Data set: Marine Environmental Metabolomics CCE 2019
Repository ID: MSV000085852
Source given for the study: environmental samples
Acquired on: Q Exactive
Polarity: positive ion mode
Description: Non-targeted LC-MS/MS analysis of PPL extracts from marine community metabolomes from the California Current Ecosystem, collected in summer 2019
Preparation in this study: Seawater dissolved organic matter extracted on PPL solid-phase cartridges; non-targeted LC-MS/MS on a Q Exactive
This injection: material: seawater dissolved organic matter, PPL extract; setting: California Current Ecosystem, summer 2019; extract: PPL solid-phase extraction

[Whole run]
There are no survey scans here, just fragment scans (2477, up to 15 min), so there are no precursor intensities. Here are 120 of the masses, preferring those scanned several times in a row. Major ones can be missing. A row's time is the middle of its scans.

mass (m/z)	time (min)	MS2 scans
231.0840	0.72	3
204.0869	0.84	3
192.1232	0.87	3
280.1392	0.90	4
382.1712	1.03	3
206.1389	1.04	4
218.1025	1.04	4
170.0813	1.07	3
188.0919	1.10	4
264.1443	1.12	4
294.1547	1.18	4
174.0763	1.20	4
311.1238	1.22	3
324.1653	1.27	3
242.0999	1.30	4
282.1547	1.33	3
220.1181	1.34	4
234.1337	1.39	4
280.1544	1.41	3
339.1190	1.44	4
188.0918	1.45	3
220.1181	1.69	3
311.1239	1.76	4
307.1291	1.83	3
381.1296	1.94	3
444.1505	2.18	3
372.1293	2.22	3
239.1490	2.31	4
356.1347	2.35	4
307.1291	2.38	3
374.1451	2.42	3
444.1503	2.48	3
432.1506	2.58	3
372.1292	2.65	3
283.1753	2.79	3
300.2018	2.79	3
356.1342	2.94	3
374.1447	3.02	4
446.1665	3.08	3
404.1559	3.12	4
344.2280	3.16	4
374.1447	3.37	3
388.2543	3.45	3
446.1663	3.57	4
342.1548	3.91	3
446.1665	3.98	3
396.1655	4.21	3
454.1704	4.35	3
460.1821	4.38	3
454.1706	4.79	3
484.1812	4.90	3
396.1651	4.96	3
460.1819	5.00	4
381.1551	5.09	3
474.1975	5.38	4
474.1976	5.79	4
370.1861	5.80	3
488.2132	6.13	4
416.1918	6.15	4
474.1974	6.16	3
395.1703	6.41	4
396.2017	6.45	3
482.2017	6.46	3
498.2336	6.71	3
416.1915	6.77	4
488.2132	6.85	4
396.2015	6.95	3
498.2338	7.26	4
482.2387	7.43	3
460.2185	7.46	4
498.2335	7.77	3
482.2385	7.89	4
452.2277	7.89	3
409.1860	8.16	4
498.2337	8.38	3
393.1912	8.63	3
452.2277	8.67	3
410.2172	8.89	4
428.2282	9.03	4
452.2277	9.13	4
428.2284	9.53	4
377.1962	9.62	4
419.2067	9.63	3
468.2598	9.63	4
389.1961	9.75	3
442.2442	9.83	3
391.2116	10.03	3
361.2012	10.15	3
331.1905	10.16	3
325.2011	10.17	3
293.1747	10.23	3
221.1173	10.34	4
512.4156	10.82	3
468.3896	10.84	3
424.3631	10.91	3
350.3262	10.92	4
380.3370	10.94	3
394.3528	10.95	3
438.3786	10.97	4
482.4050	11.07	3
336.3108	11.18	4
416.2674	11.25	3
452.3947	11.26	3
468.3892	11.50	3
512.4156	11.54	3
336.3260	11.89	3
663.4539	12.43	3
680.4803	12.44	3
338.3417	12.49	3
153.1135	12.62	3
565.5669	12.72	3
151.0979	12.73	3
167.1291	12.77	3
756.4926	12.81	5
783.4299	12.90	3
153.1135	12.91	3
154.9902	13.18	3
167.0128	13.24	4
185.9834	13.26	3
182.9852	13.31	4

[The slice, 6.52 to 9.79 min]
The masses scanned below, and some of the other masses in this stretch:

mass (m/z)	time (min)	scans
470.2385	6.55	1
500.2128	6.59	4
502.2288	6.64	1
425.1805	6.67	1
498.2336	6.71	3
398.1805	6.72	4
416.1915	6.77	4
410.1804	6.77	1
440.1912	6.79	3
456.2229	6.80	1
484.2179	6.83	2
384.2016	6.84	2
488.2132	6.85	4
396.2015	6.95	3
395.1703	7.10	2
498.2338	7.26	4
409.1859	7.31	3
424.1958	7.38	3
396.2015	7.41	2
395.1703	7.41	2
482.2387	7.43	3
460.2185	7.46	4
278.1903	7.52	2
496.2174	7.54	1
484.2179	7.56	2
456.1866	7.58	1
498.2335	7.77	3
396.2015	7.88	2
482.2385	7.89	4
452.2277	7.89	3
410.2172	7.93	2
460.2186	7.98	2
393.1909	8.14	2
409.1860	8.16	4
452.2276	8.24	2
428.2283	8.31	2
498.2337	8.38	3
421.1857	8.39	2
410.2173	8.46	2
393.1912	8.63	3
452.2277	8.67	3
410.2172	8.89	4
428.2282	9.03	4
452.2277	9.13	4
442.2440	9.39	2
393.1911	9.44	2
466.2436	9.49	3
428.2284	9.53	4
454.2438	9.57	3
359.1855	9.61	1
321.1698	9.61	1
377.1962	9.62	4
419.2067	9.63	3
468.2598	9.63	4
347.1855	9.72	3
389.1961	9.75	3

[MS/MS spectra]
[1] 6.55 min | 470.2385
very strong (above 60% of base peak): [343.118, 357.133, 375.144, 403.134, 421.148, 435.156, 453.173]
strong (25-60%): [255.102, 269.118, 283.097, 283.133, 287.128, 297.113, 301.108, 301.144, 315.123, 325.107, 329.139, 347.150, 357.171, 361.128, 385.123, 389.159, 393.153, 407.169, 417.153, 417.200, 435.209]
Composition C23H36NO9+; not identified further. Some main peaks are unassigned, so the spectrum may be mixed.

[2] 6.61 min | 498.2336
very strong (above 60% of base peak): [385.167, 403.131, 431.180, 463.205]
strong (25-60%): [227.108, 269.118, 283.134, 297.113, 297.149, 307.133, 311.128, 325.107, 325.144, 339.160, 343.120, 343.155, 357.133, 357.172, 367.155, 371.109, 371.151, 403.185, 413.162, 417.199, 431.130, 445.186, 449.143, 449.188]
Best ion formula, uncertain: C24H36NO10+.

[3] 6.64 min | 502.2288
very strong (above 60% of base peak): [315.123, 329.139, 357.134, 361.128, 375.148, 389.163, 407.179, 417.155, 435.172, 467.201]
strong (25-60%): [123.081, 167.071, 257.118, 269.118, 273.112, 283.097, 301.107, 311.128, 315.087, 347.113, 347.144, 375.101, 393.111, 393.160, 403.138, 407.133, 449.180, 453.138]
Best ion formula, uncertain: C23H36NO11+. Another ion of the same compound would help confirm this.

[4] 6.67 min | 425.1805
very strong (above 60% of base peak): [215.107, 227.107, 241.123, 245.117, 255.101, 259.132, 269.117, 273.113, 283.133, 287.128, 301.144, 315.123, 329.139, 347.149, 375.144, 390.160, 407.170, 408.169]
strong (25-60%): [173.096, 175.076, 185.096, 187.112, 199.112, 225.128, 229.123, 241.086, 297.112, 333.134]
C21H29O9+; most likely C21H28O9 as [M+H]+. No structure assigned. Confidence 0.94.
Annotated peaks: 375.144 C20H23O7+ | 347.149 C19H23O6+ (C2H6O3 lost) | 333.134 C18H21O6+ (C3H8O3 lost) | 329.139 C19H21O5+ | 315.123 C18H19O5+ | 301.144 C18H21O4+ | 297.112 C18H17O4+ | 287.128 C17H19O4+ | 283.133 C18H19O3+ | 273.113 C16H17O4+ | 245.117 C15H17O3+ | 241.123 C16H17O2+ | 229.123 C15H17O2+ | 227.107 C15H15O2+ | 225.128 C16H17O+ | 215.107 C14H15O2+ | 199.112 C14H15O+ | 187.112 C13H15O+ | 185.096 C13H13O+ | 175.076 C11H11O2+ | 173.096 C12H13O+

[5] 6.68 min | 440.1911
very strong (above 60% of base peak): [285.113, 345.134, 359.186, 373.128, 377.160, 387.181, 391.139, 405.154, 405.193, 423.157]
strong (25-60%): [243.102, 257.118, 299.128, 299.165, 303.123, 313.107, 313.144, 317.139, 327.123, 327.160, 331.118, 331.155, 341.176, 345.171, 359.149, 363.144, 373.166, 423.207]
Composition C21H30NO9+; not identified further. Confidence 0.99.
Annotated peaks: 391.139 C20H23O8+ | 377.160 C20H25O7+ (CH5NO2 lost) | 373.128 C20H21O7+ | 363.144 C19H23O7+ (C2H7NO2 lost) | 359.149 C20H23O6+ | 345.171 C20H25O5+ (CH5NO4 lost) | 345.134 C19H21O6+ | 331.155 C19H23O5+ | 331.118 C18H19O6+ | 327.160 C20H23O4+ | 327.123 C19H19O5+ | 317.139 C18H21O5+ | 313.144 C19H21O4+ | 313.107 C18H17O5+ | 303.123 C17H19O5+ | 299.165 C19H23O3+ | 299.128 C18H19O4+ | 257.118 C16H17O3+ | 243.102 C15H15O3+

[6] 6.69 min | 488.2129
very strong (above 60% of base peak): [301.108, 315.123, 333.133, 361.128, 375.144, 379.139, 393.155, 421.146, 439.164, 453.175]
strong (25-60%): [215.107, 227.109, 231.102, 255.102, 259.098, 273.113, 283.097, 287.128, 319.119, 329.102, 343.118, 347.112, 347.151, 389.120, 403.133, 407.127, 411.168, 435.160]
C22H34NO11+; most likely C22H30O11 as [M+NH4]+. No structure assigned.

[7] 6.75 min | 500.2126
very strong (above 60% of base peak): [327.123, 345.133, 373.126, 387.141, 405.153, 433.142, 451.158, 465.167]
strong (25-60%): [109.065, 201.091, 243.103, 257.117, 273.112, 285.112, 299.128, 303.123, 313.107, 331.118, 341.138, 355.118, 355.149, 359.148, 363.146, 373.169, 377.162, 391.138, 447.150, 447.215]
Composition C23H34NO11+; not identified further.

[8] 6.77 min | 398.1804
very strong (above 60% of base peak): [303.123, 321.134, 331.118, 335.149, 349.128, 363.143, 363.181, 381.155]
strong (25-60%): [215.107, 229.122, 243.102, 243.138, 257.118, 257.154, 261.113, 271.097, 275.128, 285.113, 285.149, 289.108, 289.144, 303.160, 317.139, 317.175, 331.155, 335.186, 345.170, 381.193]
C19H28NO8+; most likely C19H24O8 as [M+NH4]+. No structure assigned. Confidence 0.99.
Annotated peaks: 381.155 C19H25O8+ (NH3 lost) | 349.128 C18H21O7+ | 335.149 C18H23O6+ (CH5NO2 lost) | 331.118 C18H19O6+ | 321.134 C17H21O6+ (C2H7NO2 lost) | 317.139 C18H21O5+ | 303.160 C18H23O4+ (CH5NO4 lost) | 303.123 C17H19O5+ | 289.144 C17H21O4+ | 289.108 C16H17O5+ | 285.149 C18H21O3+ | 285.113 C17H17O4+ | 275.128 C16H19O4+ | 271.097 C16H15O4+ | 261.113 C15H17O4+ | 257.154 C17H21O2+ | 257.118 C16H17O3+ | 243.138 C16H19O2+ | 229.122 C15H17O2+ | 215.107 C14H15O2+

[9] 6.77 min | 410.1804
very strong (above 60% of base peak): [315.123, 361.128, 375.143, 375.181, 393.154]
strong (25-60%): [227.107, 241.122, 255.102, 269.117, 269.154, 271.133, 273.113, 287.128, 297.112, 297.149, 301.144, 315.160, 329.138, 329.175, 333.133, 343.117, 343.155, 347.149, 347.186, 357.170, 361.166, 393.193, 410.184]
Composition C20H28NO8+; not identified further. Confidence 0.99.
Annotated peaks: 410.184 C20H28NO8+ precursor | 361.128 C19H21O7+ | 347.149 C19H23O6+ (CH5NO2 lost) | 333.133 C18H21O6+ (C2H7NO2 lost) | 315.160 C19H23O4+ (CH5NO4 lost) | 315.123 C18H19O5+ | 301.144 C18H21O4+ | 297.149 C19H21O3+ | 297.112 C18H17O4+ | 287.128 C17H19O4+ | 273.113 C16H17O4+ | 271.133 C17H19O3+ | 269.154 C18H21O2+ | 269.117 C17H17O3+ | 241.122 C16H17O2+ | 227.107 C15H15O2+

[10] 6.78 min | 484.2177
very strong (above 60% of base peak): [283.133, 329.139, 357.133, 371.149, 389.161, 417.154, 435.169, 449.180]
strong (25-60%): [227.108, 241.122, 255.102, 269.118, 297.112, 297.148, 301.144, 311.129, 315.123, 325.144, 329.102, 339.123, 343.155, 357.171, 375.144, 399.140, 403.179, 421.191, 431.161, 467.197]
C23H34NO10+; most likely C23H30O10 as [M+NH4]+. No structure assigned.

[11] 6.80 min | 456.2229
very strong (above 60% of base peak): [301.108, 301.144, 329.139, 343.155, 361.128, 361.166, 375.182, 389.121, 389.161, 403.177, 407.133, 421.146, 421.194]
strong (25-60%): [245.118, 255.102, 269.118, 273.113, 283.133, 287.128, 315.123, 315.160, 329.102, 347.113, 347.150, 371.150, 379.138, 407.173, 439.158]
Composition C22H34NO9+; not identified further.

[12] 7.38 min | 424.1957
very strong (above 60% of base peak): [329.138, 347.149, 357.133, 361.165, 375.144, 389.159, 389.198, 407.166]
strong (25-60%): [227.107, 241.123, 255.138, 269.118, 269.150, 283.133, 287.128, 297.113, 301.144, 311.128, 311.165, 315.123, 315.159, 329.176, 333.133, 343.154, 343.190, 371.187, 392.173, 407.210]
C21H30NO8+; most likely C21H26O8 as [M+NH4]+. No structure assigned. Confidence 0.97.
Annotated peaks: 375.144 C20H23O7+ | 361.165 C20H25O6+ (CH5NO2 lost) | 357.133 C20H21O6+ | 347.149 C19H23O6+ (C2H7NO2 lost) | 343.154 C20H23O5+ | 333.133 C18H21O6+ (C3H9NO2 lost) | 329.176 C20H25O4+ (CH5NO4 lost) | 329.138 C19H21O5+ | 315.159 C19H23O4+ | 315.123 C18H19O5+ | 311.165 C20H23O3+ | 311.128 C19H19O4+ | 301.144 C18H21O4+ | 297.113 C18H17O4+ | 287.128 C17H19O4+ | 283.133 C18H19O3+ | 255.138 C17H19O2+ | 241.123 C16H17O2+ | 227.107 C15H15O2+

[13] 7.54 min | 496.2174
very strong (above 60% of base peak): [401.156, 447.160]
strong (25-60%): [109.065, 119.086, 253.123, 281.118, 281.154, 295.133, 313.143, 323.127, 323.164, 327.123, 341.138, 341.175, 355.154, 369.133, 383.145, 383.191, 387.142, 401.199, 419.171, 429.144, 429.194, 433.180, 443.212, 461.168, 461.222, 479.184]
Composition C24H34NO10+; not identified further. A better scan would help confirm this.

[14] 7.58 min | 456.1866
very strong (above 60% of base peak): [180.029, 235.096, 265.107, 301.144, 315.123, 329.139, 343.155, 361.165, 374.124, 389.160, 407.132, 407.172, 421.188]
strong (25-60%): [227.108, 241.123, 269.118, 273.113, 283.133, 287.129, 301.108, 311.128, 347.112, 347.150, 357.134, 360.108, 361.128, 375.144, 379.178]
Best ion formula, uncertain: C21H30NO10+. Confidence 0.52.
Annotated peaks: 379.178 C20H27O7+ (CH3NO3 lost) | 375.144 C20H23O7+ | 374.124 C19H20NO7+ | 361.165 C20H25O6+ (CH5NO4 lost) | 360.108 C18H18NO7+ | 357.134 C20H21O6+ | 347.150 C19H23O6+ | 343.155 C20H23O5+ | 329.139 C19H21O5+ | 315.123 C18H19O5+ | 311.128 C19H19O4+ | 301.144 C18H21O4+ | 287.129 C17H19O4+ | 283.133 C18H19O3+ | 273.113 C16H17O4+ | 241.123 C16H17O2+ | 227.108 C15H15O2+ | 180.029 C8H6NO4+

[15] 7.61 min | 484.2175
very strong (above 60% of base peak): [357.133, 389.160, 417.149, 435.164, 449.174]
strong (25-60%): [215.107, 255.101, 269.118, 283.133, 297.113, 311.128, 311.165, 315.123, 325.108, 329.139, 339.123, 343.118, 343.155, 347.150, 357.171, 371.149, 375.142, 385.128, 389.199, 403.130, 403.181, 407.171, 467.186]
C23H34NO10+; most likely C23H30O10 as [M+NH4]+. No structure assigned. Confidence 0.92.
Annotated peaks: 407.171 C21H27O8+ (C2H7NO2 lost) | 389.199 C22H29O6+ (CH5NO4 lost) | 389.160 C21H25O7+ | 385.128 C21H21O7+ | 371.149 C21H23O6+ | 357.171 C21H25O5+ | 357.133 C20H21O6+ | 347.150 C19H23O6+ | 343.155 C20H23O5+ | 339.123 C20H19O5+ | 311.165 C20H23O3+ | 255.101 C16H15O3+ | 215.107 C14H15O2+

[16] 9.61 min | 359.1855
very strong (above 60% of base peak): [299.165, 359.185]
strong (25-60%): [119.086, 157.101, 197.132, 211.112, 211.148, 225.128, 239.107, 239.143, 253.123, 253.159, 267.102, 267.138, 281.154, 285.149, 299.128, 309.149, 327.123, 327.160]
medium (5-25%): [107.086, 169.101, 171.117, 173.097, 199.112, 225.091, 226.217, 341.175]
Composition C21H27O5+; not identified further. Confidence 1.00.
Annotated peaks: 359.185 C21H27O5+ precursor | 341.175 C21H25O4+ (H2O lost) | 327.160 C20H23O4+ (CH4O lost) | 309.149 C20H21O3+ | 299.165 C19H23O3+ (C2H4O2 lost) | 299.128 C18H19O4+ (C3H8O lost) | 285.149 C18H21O3+ (C3H6O2 lost) | 281.154 C19H21O2+ (C2H6O3 lost) | 267.138 C18H19O2+ (C3H8O3 lost) | 253.159 C18H21O+ | 253.123 C17H17O2+ | 239.143 C17H19O+ | 239.107 C16H15O2+ | 225.128 C16H17O+ | 225.091 C15H13O2+ | 211.148 C16H19+ | 211.112 C15H15O+ | 199.112 C14H15O+ | 197.132 C15H17+ | 173.097 C12H13O+ | 171.117 C13H15+ | 157.101 C12H13+ | 119.086 C9H11+ | 107.086 C8H11+

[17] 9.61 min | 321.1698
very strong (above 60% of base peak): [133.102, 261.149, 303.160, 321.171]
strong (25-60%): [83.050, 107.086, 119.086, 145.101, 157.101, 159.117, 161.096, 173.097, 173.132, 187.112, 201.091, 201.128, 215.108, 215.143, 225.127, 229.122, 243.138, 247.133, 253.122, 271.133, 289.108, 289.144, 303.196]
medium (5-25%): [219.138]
C18H25O5+; most likely C18H24O5 as [M+H]+. No structure assigned. Confidence 0.85.
Annotated peaks: 321.171 C18H25O5+ precursor | 303.160 C18H23O4+ (H2O lost) | 289.144 C17H21O4+ (CH4O lost) | 271.133 C17H19O3+ | 261.149 C16H21O3+ (C2H4O2 lost) | 253.122 C17H17O2+ | 243.138 C16H19O2+ (C2H6O3 lost) | 229.122 C15H17O2+ (C3H8O3 lost) | 225.127 C16H17O+ | 215.143 C15H19O+ | 215.108 C14H15O2+ | 201.128 C14H17O+ | 201.091 C13H13O2+ | 187.112 C13H15O+ | 173.132 C13H17+ | 173.097 C12H13O+ | 161.096 C11H13O+ | 159.117 C12H15+ | 157.101 C12H13+ | 145.101 C11H13+ | 133.102 C10H13+ | 119.086 C9H11+ | 107.086 C8H11+ | 83.050 C5H7O+

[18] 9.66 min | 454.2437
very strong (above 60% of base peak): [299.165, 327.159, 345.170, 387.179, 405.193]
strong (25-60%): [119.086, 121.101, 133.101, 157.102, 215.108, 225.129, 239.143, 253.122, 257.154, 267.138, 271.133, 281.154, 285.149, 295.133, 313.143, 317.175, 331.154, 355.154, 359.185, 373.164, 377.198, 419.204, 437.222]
C23H36NO8+; most likely C23H32O8 as [M+NH4]+. No structure assigned. Confidence 0.98.
Annotated peaks: 405.193 C22H29O7+ | 377.198 C21H29O6+ (C2H7NO2 lost) | 359.185 C21H27O5+ | 355.154 C21H23O5+ | 345.170 C20H25O5+ | 327.159 C20H23O4+ | 317.175 C19H25O4+ | 257.154 C17H21O2+ | 239.143 C17H19O+ | 225.129 C16H17O+ | 215.108 C14H15O2+ | 157.102 C12H13+ | 133.101 C10H13+ | 121.101 C9H13+ | 119.086 C9H11+

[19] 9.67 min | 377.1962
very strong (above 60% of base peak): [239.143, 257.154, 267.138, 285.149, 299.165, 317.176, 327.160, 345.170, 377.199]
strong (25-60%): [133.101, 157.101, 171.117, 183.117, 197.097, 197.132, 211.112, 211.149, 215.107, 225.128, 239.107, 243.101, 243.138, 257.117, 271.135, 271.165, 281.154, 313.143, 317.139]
Composition C21H29O6+; not identified further. Confidence 1.00.
Annotated peaks: 377.199 C21H29O6+ precursor | 345.170 C20H25O5+ (CH4O lost) | 327.160 C20H23O4+ | 317.176 C19H25O4+ (C2H4O2 lost) | 317.139 C18H21O5+ (C3H8O lost) | 313.143 C19H21O4+ | 299.165 C19H23O3+ (C2H6O3 lost) | 285.149 C18H21O3+ (C3H8O3 lost) | 281.154 C19H21O2+ | 271.135 C17H19O3+ | 267.138 C18H19O2+ | 257.154 C17H21O2+ | 243.138 C16H19O2+ | 239.143 C17H19O+ | 225.128 C16H17O+ | 215.107 C14H15O2+ | 211.149 C16H19+ | 211.112 C15H15O+ | 197.097 C14H13O+ | 183.117 C14H15+ | 171.117 C13H15+ | 157.101 C12H13+ | 133.101 C10H13+

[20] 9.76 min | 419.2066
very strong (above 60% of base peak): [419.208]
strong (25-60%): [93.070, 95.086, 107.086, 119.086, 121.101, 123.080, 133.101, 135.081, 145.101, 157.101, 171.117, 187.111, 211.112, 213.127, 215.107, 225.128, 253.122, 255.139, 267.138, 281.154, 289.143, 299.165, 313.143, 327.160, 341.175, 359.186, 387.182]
Composition C23H31O7+; not identified further. Confidence 1.00.
Annotated peaks: 419.208 C23H31O7+ precursor | 387.182 C22H27O6+ (CH4O lost) | 359.186 C21H27O5+ (C2H4O2 lost) | 341.175 C21H25O4+ (C2H6O3 lost) | 327.160 C20H23O4+ (C3H8O3 lost) | 299.165 C19H23O3+ | 281.154 C19H21O2+ | 267.138 C18H19O2+ | 255.139 C17H19O2+ | 253.122 C17H17O2+ | 225.128 C16H17O+ | 215.107 C14H15O2+ | 213.127 C15H17O+ | 211.112 C15H15O+ | 171.117 C13H15+ | 157.101 C12H13+ | 145.101 C11H13+ | 135.081 C9H11O+ | 133.101 C10H13+ | 123.080 C8H11O+ | 121.101 C9H13+ | 119.086 C9H11+ | 107.086 C8H11+ | 95.086 C7H11+ | 93.070 C7H9+

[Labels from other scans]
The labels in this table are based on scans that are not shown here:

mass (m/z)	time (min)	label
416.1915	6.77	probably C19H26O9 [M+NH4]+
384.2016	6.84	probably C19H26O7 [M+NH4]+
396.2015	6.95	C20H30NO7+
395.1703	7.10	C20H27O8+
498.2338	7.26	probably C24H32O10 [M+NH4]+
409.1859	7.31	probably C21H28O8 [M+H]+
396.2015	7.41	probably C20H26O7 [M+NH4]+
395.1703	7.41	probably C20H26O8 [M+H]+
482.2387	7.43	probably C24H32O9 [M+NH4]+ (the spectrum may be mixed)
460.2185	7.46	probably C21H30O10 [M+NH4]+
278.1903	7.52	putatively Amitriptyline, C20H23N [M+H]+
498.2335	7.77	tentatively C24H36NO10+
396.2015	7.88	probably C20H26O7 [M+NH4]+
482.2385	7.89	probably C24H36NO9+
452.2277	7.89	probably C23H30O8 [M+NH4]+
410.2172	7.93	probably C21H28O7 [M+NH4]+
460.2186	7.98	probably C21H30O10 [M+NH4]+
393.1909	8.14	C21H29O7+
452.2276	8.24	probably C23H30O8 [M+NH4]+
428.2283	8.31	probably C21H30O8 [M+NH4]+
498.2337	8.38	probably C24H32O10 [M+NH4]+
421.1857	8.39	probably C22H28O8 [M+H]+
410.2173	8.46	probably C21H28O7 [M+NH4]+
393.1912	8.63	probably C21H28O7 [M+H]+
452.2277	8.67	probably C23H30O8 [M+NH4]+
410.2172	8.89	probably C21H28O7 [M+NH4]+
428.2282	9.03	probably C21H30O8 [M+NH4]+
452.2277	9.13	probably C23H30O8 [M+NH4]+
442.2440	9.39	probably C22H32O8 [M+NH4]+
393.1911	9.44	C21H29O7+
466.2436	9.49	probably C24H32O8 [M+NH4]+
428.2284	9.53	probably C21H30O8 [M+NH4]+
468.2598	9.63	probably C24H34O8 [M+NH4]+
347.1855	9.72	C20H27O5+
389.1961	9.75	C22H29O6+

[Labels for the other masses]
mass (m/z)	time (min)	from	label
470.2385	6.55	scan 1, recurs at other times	probably C23H36NO9+ (the spectrum may be mixed) (perhaps background, or a peak's tail)
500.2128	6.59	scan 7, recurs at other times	probably C23H34NO11+ (perhaps background, or a peak's tail)
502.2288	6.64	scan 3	tentatively C23H36NO11+
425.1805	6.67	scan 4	probably C21H28O9 [M+H]+
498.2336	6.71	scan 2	tentatively C24H36NO10+
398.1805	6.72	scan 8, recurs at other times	probably C19H24O8 [M+NH4]+ (perhaps background, or a peak's tail)
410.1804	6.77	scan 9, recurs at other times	C20H28NO8+ (perhaps background, or a peak's tail)
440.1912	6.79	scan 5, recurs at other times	C21H30NO9+ (perhaps background, or a peak's tail)
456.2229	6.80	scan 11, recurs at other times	probably C22H34NO9+ (perhaps background, or a peak's tail)
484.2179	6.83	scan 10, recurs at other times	probably C23H30O10 [M+NH4]+ (perhaps background, or a peak's tail)
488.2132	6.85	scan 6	probably C22H30O11 [M+NH4]+
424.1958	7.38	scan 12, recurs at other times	probably C21H26O8 [M+NH4]+ (perhaps background, or a peak's tail)
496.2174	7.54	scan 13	probably C24H34NO10+
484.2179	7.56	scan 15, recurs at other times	probably C23H30O10 [M+NH4]+ (perhaps background, or a peak's tail)
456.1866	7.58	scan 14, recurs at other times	tentatively C21H30NO10+ (perhaps background, or a peak's tail)
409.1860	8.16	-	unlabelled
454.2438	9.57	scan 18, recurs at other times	probably C23H32O8 [M+NH4]+ (perhaps background, or a peak's tail)
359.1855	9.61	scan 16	C21H27O5+
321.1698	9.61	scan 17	probably C18H24O5 [M+H]+
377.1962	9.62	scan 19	C21H29O6+
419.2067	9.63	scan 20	C23H31O7+